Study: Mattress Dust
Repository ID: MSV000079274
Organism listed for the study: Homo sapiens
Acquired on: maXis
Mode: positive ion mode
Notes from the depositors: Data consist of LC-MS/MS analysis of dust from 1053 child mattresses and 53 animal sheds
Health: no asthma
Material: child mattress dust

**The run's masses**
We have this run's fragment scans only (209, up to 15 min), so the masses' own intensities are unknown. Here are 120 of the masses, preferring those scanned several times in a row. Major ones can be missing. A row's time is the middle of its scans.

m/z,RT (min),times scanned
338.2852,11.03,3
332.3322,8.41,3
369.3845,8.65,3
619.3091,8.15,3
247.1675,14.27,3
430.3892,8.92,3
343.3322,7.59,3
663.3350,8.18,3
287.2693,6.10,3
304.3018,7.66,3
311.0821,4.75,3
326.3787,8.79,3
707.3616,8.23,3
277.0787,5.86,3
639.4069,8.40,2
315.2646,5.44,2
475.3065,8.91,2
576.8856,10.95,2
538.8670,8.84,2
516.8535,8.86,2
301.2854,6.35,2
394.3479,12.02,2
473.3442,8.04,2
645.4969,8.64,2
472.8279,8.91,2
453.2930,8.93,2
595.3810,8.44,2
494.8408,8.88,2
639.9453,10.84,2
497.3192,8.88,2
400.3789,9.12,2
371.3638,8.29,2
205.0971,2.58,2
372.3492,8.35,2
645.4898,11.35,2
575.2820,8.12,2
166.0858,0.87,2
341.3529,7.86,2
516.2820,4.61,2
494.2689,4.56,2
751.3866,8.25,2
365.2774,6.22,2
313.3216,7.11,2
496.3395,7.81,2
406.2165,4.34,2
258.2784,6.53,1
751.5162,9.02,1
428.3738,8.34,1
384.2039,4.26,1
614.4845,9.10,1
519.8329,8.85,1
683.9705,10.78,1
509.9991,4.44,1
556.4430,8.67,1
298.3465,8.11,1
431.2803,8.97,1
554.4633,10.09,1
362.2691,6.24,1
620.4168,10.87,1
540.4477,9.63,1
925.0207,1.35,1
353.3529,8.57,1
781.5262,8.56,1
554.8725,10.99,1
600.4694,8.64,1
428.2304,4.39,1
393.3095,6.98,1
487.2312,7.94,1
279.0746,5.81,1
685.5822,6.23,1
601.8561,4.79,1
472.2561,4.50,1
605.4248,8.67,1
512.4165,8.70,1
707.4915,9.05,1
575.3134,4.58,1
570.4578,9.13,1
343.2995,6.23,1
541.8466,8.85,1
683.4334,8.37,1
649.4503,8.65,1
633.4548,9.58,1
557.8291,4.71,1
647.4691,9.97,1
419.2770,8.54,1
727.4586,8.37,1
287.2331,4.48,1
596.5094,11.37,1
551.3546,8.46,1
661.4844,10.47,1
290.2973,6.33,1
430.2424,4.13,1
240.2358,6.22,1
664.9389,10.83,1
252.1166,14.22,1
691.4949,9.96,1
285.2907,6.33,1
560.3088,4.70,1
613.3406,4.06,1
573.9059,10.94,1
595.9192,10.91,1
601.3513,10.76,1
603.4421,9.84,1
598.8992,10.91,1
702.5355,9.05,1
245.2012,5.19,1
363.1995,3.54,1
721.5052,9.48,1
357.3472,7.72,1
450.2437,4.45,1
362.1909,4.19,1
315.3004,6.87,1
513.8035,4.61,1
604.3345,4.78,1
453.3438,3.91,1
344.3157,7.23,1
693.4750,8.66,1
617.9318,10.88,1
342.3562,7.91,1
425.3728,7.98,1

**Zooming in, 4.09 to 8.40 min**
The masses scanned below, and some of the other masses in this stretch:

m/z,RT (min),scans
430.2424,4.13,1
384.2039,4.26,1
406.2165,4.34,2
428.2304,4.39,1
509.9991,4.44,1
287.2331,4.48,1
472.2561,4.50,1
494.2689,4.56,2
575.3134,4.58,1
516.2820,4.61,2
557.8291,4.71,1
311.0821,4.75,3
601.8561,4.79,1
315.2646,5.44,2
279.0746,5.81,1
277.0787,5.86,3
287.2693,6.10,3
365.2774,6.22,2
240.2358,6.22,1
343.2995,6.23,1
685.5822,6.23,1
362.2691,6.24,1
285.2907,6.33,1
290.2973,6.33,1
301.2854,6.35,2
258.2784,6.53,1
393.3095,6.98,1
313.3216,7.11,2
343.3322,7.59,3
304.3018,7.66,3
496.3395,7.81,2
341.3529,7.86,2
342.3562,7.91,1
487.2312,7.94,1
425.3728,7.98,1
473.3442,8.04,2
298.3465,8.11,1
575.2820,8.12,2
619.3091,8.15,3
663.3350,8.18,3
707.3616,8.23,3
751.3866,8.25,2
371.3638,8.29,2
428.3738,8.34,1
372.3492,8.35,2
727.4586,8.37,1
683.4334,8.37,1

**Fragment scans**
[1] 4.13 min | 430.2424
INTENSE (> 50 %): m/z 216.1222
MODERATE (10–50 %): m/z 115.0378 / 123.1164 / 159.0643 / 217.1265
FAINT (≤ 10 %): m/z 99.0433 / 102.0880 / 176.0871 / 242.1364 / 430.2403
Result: [M+H]+ of C21H35NO8, probably COC(=O)CCC(=O)OCCN1C(C)(C)CC(OC(=O)CCC(=O)OC)CC1(C)C. (p = 0.78). Likely class: Carboxylic acids and derivatives.
Peaks: 99.0433 C5H7O2+ | 115.0378 C5H7O3+ (*C(=O)CCC(=O)OC) | 123.1164 C9H15+ | 159.0643 C7H11O4+ (*CCOC(=O)CCC(=O)OC) | 216.1222 C10H18NO4+ | 242.1364 C12H20NO4+ | 430.2403 C21H36NO8+ (precursor)
Ranked candidates for C21H35NO8 [M+H]+: COC(=O)CCC(=O)OCCN1C(C)(C)CC(OC(=O)CCC(=O)OC)CC1(C)C 0.78 | something else 0.22

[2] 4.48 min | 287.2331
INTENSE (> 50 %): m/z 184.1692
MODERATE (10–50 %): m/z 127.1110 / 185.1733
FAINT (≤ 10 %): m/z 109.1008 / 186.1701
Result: [M+H]+ of C15H30N2O3, probably carboxymethyl-dimethyl-[3-(octanoylamino)propyl]azanium, CCCCCCCC(=O)NCCC[N+](C)(C)CC(=O)[O-]. (p = 0.82).
Peaks: 109.1008 C8H13+ | 127.1110 C8H15O+ (*C(=O)CCCCCCC) | 184.1692 C11H22NO+ (*CCCNC(=O)CCCCCCC)
Ranked candidates for C15H30N2O3 [M+H]+: carboxymethyl-dimethyl-[3-(octanoylamino)propyl]azanium, CCCCCCCC(=O)NCCC[N+](C)(C)CC(=O)[O-] 0.82 | something else 0.18

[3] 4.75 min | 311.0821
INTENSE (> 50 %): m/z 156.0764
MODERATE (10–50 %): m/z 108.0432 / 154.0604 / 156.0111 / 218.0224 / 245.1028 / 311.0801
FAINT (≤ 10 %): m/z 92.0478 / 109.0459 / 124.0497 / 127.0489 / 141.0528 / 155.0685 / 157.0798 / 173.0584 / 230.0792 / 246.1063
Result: [M+H]+ of C12H14N4O4S, probably Sulfadimethoxine, COc1cc(NS(=O)(=O)c2ccc(N)cc2)nc(OC)n1. (p = 0.78). Likely class: Benzene and substituted derivatives.
Peaks: 92.0478 C6H6N+ (*c1ccc(N)cc1) | 108.0432 C6H6NO+ | 154.0604 C6H8N3O2+ (*Nc1cc(OC)nc(OC)n1) | 156.0111 C6H6NO2S+ (*S(=O)(=O)c1ccc(N)cc1) | 156.0764 C6H10N3O2+ (*Nc1cc(OC)nc(OC)n1) | 218.0224 C6H8N3O4S+ (*S(=O)(=O)Nc1cc(OC)nc(OC)n1) | 245.1028 C12H13N4O2+ | 311.0801 C12H15N4O4S+ (precursor)
Ranked candidates for C12H14N4O4S [M+H]+: Sulfadimethoxine, COc1cc(NS(=O)(=O)c2ccc(N)cc2)nc(OC)n1 0.78 | sulphamoprine, COc1cc(OC)nc(NS(=O)(=O)c2ccc(N)cc2)n1 0.09 | Sulfadoxine, COc1ncnc(NS(=O)(=O)c2ccc(N)cc2)c1OC 0.05 | something else 0.08

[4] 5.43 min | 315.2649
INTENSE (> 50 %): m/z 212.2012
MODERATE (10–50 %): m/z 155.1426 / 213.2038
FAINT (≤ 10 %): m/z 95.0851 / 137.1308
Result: Tentatively 2-[3-(decanoylamino)propyl-dimethylazaniumyl]acetate, CCCCCCCCCC(=O)NCCC[N+](C)(C)CC(=O)[O-] (C17H34N2O3, [M+H]+). (p = 0.54).
Peaks: 155.1426 C10H19O+ | 212.2012 C13H26NO+
Ranked candidates for C17H34N2O3 [M+H]+: 2-[3-(decanoylamino)propyl-dimethylazaniumyl]acetate, CCCCCCCCCC(=O)NCCC[N+](C)(C)CC(=O)[O-] 0.54 | something else 0.46

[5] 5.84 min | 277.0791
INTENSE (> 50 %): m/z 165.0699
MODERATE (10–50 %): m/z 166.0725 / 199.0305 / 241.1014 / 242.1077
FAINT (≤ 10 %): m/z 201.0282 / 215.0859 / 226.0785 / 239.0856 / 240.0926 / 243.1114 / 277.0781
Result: [M+H-H2O]+ of C19H15ClO, probably (2-Chlorophenyl)diphenylmethanol, OC(c1ccccc1)(c1ccccc1)c1ccccc1Cl. (p = 0.76). Likely class: Triphenyl compounds.
Peaks: 165.0699 C13H9+ | 199.0305 C13H8Cl+ | 241.1014 C19H13+ | 277.0781 C19H14Cl+ (precursor)
Ranked candidates for C19H15ClO [M+H-H2O]+: (2-Chlorophenyl)diphenylmethanol, OC(c1ccccc1)(c1ccccc1)c1ccccc1Cl 0.76 | something else 0.24

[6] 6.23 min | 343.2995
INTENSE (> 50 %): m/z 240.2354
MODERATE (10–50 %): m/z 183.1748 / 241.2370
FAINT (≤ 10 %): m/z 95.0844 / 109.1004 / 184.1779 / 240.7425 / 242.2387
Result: The ion is C19H39N2O3+. Some main peaks are unassigned, so the spectrum may be mixed.

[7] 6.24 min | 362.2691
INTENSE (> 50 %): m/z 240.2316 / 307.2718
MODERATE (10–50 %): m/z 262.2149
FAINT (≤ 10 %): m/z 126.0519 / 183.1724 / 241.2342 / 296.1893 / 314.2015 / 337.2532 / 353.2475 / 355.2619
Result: Tentative composition C20H37NNaO3+. This ion alone may not settle the call. (p = 0.85).
Peaks: 126.0519 C4H9NNaO2+ | 183.1724 C12H23O+ | 240.2316 C15H30NO+

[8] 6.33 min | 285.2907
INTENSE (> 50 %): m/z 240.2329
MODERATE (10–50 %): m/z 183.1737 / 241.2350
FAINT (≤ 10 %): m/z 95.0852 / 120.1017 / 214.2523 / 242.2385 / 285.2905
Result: [M+H]+ of C17H36N2O; probably N-[3-(Dimethylamino)propyl]dodecanamide, CCCCCCCCCCCC(=O)NCCCN(C)C or a near isomer. (p = 0.90). Likely class: Fatty Acyls.
Peaks: 183.1737 C12H23O+ | 214.2523 C14H32N+ | 240.2329 C15H30NO+ | 285.2905 C17H37N2O+ (precursor)

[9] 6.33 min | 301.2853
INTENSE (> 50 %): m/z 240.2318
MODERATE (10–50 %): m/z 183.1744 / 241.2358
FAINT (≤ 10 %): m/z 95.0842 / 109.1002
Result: [M+H]+ of C17H36N2O2; probably lauramidopropyl dimethylamine oxide, CCCCCCCCCCCC(=O)NCCC[N+](C)(C)[O-] or a near isomer. (p = 0.76). Likely class: Fatty Acyls.
Peaks: 95.0842 C7H11+ | 109.1002 C8H13+ | 183.1744 C12H23O+ | 240.2318 C15H30NO+

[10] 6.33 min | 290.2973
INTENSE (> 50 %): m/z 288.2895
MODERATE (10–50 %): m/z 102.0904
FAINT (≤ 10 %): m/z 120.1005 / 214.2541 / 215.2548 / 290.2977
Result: Tentative composition C17H38NO2+. What was isolated is the M+2 isotope of that ion. (p = 0.59)

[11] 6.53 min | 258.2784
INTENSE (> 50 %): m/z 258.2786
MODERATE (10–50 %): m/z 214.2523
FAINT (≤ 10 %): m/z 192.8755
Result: The ion is C16H36NO+. A better scan would help confirm this. (p = 0.98).
Peaks: 214.2523 C14H32N+ | 258.2786 C16H36NO+ (precursor)

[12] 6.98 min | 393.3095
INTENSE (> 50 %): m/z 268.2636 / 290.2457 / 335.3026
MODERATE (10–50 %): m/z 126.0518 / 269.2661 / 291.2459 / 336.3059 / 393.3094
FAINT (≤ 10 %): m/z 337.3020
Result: [M+Na]+ of C21H42N2O3; probably Myristamidopropyl betaine, CCCCCCCCCCCCCC(=O)NCCC[N+](C)(C)CC(=O)[O-] or a near isomer. (p = 0.71). Likely class: Carboxylic acids and derivatives.
Peaks: 126.0518 C4H9NNaO2+ | 268.2636 C17H34NO+ | 291.2459 C18H31N2O+ | 393.3094 C21H42N2NaO3+ (precursor)

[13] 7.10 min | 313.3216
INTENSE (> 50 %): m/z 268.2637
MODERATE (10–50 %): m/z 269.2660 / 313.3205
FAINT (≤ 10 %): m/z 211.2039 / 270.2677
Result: [M+H]+ of C19H40N2O; probably N-[3-(dimethylamino)propyl]tetradecanamide, CCCCCCCCCCCCCC(=O)NCCCN(C)C or a near isomer. (p = 0.81). Likely class: Fatty Acyls.
Peaks: 268.2637 C17H34NO+ | 313.3205 C19H41N2O+ (precursor)

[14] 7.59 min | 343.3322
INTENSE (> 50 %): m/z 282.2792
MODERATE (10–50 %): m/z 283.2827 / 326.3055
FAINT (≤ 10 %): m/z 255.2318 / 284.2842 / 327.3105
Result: Likely formula C20H42N2O2 ([M+H]+, ion C20H43N2O2+). (p = 0.99).
Peaks: 255.2318 C16H31O2+ | 282.2792 C18H36NO+ | 326.3055 C20H40NO2+

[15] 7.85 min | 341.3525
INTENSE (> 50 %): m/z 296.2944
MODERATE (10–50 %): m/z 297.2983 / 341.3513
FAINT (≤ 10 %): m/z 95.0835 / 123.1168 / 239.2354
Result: [M+H]+ of C21H44N2O; probably N-[3-(dimethylamino)propyl]hexadecanamide, CCCCCCCCCCCCCCCC(=O)NCCCN(C)C or a near isomer. (p = 0.74). Likely class: Fatty Acyls.
Peaks: 296.2944 C19H38NO+ | 341.3513 C21H45N2O+ (precursor)

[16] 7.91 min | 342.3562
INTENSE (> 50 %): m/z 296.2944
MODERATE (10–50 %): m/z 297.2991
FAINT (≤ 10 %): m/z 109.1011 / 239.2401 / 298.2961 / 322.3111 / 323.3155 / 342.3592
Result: Tentatively N-[3-(dimethylamino)propyl]hexadecanamide, CCCCCCCCCCCCCCCC(=O)NCCCN(C)C or a related isomer (C21H44N2O, [M+H]+). What was isolated is the M+1 isotope of that ion. (p = 0.69)

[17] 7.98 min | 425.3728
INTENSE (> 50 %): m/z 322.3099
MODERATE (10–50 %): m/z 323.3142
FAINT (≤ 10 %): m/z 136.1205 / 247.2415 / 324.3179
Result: Tentatively CCCCCCCCC=CCCCCCCCC(=O)NCCC[N+](C)(C)CC(=O)[O-] or a related isomer (C25H48N2O3, [M+H]+). (p = 0.69).
Peaks: 322.3099 C21H40NO+

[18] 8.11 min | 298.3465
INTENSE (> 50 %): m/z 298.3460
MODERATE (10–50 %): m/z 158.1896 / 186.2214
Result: The ion is C20H44N+. (p = 1.00). Likely class: Organonitrogen compounds.
Peaks: 158.1896 C10H24N+ | 186.2214 C12H28N+ | 298.3460 C20H44N+ (precursor)

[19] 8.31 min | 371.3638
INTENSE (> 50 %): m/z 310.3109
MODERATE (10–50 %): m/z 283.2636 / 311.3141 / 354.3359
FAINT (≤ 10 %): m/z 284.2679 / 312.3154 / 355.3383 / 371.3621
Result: Likely formula C22H46N2O2 ([M+H]+, ion C22H47N2O2+). (p = 0.99).
Peaks: 283.2636 C18H35O2+ | 310.3109 C20H40NO+ | 354.3359 C22H44NO2+ | 371.3621 C22H47N2O2+ (precursor)

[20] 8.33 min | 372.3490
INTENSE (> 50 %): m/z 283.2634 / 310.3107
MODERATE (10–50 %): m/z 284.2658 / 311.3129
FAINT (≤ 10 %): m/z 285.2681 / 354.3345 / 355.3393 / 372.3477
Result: Likely formula C22H45NO3 ([M+H]+, ion C22H46NO3+). (p = 0.82).
Peaks: 283.2634 C18H35O2+ | 310.3107 C20H40NO+ | 354.3345 C22H44NO2+ | 372.3477 C22H46NO3+ (precursor)
Ranked candidates for C22H46NO3 [M]+: 2-hexadecanoyloxyethyl-(2-hydroxyethyl)-dimethylazanium, CCCCCCCCCCCCCCCC(=O)OCC[N+](C)(C)CCO 0.11 | something else 0.89

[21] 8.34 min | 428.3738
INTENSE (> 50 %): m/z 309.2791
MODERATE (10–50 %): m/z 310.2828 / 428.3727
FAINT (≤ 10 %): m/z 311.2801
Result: Tentatively CCCCCCCCC=CCCCCCCCC(=O)OCC[N+](C)(CCO)CCO or a related isomer (C25H50NO4, [M]+). (p = 0.59).
Peaks: 309.2791 C20H37O2+ | 428.3727 C25H50NO4+ (precursor)

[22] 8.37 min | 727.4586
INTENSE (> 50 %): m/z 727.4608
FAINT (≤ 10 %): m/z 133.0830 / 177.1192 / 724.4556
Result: Tentative composition C37H68NaO12+. This ion alone may not settle the call.

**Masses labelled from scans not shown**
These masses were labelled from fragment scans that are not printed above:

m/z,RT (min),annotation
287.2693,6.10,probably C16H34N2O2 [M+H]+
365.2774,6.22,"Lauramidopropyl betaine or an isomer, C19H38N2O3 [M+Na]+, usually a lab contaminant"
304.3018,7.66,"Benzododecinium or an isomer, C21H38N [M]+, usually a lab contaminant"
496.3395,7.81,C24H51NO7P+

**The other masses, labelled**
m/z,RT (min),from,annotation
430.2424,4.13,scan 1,"likely COC(=O)CCC(=O)OCCN1C(C)(C)CC(OC(=O)CCC(=O)OC)CC1(C)C, C21H35NO8 [M+H]+, usually a lab contaminant"
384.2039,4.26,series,"probably a PEG-type polymer or detergent, in a series with steps of C2H4O"
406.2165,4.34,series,"probably a PEG-type polymer or detergent, in a series with steps of C2H4O"
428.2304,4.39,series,"probably a PEG-type polymer or detergent, in a series with steps of C2H4O"
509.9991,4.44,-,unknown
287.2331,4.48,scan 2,"likely carboxymethyl-dimethyl-[3-(octanoylamino)propyl]azanium, C15H30N2O3 [M+H]+, usually a lab contaminant"
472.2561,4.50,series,"probably a PEG-type polymer or detergent, in a series with steps of C2H4O"
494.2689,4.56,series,"probably a PEG-type polymer or detergent, in a series with steps of C2H4O"
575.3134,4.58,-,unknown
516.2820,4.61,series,"probably a PEG-type polymer or detergent, in a series with steps of C2H4O"
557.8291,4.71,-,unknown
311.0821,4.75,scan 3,"likely Sulfadimethoxine, C12H14N4O4S [M+H]+, often an added standard"
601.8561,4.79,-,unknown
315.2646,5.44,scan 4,"tentatively 2-[3-(decanoylamino)propyl-dimethylazaniumyl]acetate, C17H34N2O3 [M+H]+, usually a lab contaminant"
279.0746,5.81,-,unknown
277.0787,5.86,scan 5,"likely (2-Chlorophenyl)diphenylmethanol, C19H15ClO [M+H-H2O]+"
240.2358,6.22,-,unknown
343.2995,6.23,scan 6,probably C19H39N2O3+ (the spectrum may be mixed)
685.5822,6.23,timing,"probably [2M+H]+ of the molecule that gives 365.2774 (Lauramidopropyl betaine or an isomer), usually a lab contaminant"
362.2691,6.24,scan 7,tentatively C20H37NNaO3+
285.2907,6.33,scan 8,"likely N-[3-(Dimethylamino)propyl]dodecanamide or an isomer, C17H36N2O [M+H]+, usually a lab contaminant"
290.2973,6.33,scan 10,perhaps an isotope peak of C17H38NO2+
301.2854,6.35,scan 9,"likely lauramidopropyl dimethylamine oxide or an isomer, C17H36N2O2 [M+H]+, usually a lab contaminant"
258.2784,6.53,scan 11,probably C16H36NO+
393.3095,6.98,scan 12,"likely Myristamidopropyl betaine or an isomer, C21H42N2O3 [M+Na]+, usually a lab contaminant"
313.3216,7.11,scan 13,"likely N-[3-(dimethylamino)propyl]tetradecanamide or an isomer, C19H40N2O [M+H]+, usually a lab contaminant"
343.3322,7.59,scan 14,probably C20H42N2O2 [M+H]+
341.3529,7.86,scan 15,"likely N-[3-(dimethylamino)propyl]hexadecanamide or an isomer, C21H44N2O [M+H]+, usually a lab contaminant"
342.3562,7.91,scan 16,perhaps an isotope peak of C21H45N2O+
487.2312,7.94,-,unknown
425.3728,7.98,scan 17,"tentatively CCCCCCCCC=CCCCCCCCC(=O)NCCC[N+](C)(C)CC(=O)[O-] or an isomer, C25H48N2O3 [M+H]+, usually a lab contaminant"
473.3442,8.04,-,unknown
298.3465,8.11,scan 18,C20H44N+
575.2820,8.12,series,"probably a PEG-type polymer or detergent, in a series with steps of C2H4O"
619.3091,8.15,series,"probably a PEG-type polymer or detergent, in a series with steps of C2H4O"
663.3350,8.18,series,"probably a PEG-type polymer or detergent, in a series with steps of C2H4O"
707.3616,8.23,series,"probably a PEG-type polymer or detergent, in a series with steps of C2H4O"
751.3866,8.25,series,"probably a PEG-type polymer or detergent, in a series with steps of C2H4O"
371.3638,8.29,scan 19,probably C22H46N2O2 [M+H]+
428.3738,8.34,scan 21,"tentatively CCCCCCCCC=CCCCCCCCC(=O)OCC[N+](C)(CCO)CCO or an isomer, C25H50NO4 [M]+, usually a lab contaminant"
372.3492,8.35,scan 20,probably C22H45NO3 [M+H]+
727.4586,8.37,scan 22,"tentatively C37H68NaO12+, in a PEG-type series, so probably a contaminant"
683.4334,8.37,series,"probably a PEG-type polymer or detergent, in a series with steps of C2H4O"

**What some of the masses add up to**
- At 6.22 min, 2 masses probably come from one molecule, Lauramidopropyl betaine or an isomer (C19H38N2O3), usually a lab contaminant: 365.2774 [M+Na]+ and 685.5822 [2M+H]+.